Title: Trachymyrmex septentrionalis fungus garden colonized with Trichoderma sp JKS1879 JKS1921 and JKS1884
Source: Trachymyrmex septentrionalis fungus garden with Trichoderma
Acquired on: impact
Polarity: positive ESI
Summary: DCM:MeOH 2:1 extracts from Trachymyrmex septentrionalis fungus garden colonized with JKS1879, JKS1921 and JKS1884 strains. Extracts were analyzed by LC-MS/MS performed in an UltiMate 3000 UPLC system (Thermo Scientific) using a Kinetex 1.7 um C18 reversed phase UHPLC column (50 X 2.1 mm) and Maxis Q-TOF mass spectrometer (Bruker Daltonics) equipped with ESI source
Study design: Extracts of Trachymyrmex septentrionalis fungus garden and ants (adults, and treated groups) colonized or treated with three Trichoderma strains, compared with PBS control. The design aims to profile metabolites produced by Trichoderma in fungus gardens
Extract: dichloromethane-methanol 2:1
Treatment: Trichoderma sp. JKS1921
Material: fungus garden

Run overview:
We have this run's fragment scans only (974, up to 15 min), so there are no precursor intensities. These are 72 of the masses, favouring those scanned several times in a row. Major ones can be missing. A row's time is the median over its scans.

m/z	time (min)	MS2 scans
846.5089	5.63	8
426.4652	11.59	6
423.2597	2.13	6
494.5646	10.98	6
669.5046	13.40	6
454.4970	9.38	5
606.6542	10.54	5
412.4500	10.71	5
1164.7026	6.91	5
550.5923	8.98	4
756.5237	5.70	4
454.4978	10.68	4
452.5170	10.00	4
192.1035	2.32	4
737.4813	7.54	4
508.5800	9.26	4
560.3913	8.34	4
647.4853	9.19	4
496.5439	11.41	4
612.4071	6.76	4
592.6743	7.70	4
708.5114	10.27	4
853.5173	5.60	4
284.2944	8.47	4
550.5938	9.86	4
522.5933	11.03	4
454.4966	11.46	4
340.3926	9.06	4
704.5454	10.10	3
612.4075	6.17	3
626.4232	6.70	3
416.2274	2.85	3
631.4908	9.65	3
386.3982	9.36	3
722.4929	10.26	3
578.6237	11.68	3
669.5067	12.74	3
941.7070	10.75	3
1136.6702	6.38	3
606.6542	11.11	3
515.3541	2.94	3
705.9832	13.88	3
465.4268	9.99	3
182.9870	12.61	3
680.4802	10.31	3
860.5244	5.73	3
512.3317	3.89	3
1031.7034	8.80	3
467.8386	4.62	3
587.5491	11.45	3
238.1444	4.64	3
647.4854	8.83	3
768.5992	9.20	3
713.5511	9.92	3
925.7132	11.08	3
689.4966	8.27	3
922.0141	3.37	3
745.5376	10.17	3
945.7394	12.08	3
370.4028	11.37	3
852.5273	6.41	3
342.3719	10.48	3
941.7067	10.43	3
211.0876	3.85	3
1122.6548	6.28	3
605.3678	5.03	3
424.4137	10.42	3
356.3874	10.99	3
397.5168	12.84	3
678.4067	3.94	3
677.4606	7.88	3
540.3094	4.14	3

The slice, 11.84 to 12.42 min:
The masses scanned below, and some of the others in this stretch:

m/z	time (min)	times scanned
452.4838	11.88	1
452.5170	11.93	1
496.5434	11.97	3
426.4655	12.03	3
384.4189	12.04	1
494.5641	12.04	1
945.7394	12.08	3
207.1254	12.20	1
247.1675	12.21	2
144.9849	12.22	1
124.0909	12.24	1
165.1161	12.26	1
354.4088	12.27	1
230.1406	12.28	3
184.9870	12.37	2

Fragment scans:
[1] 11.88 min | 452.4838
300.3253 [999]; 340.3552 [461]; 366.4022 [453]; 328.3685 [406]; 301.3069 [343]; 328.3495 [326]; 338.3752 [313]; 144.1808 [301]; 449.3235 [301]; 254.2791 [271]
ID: Tentative composition C30H62NO+. This scan alone may not settle the call.

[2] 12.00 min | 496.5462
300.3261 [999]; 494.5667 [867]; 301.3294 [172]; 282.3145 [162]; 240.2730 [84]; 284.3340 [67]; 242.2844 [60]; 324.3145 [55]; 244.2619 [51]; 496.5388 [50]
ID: Composition C33H70NO+; not identified further.

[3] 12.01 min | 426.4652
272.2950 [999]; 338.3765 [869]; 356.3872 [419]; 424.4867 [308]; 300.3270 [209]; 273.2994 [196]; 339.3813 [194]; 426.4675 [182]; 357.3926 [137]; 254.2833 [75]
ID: Tentative composition C28H60NO+. This scan alone may not settle the call.

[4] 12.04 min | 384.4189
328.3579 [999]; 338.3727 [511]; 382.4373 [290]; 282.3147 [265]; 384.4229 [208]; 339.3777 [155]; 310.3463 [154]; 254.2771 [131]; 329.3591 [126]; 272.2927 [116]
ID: Composition C25H54NO+; not identified further. This scan alone may not settle the call.

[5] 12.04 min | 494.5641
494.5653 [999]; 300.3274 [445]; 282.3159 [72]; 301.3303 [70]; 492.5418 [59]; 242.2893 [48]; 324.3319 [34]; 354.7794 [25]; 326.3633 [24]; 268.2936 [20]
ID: Tentative composition C34H72N+. This scan alone may not settle the call.

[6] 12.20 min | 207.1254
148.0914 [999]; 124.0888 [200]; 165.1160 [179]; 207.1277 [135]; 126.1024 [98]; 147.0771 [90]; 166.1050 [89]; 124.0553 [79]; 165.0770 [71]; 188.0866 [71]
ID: Composition C10H15N4O+; not identified further. This scan alone may not settle the call. Much of the strong signal is not assigned to this ion.

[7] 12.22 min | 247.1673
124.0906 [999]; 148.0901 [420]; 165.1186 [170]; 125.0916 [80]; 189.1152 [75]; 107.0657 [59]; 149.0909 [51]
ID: Tentative composition C12H19N6+. Another ion of the same compound would help confirm this. Much of the strong signal is not assigned to this ion.

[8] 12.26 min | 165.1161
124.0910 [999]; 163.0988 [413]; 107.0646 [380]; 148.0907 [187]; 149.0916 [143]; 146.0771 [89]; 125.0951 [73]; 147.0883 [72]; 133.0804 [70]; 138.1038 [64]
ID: Mass differences fit NH3 to 148.0907.

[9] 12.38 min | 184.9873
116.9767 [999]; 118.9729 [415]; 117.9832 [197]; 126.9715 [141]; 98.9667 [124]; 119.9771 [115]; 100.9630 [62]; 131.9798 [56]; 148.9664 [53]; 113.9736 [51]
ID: Reads as inorganic or metal-containing ion. (p = 0.80)

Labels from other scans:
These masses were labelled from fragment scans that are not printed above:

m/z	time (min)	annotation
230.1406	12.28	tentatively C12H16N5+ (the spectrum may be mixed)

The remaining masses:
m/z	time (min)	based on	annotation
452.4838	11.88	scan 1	tentatively C30H62NO+
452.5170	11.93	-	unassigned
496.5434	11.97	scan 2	probably C33H70NO+
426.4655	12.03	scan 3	tentatively C28H60NO+
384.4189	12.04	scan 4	probably C25H54NO+
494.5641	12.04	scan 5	tentatively C34H72N+
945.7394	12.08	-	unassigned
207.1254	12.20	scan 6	probably C10H15N4O+ (the spectrum may be mixed)
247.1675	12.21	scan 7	tentatively C12H19N6+ (the spectrum may be mixed)
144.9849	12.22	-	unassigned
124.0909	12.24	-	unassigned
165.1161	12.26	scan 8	unassigned
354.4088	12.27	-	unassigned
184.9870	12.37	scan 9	probably an inorganic or metal-containing ion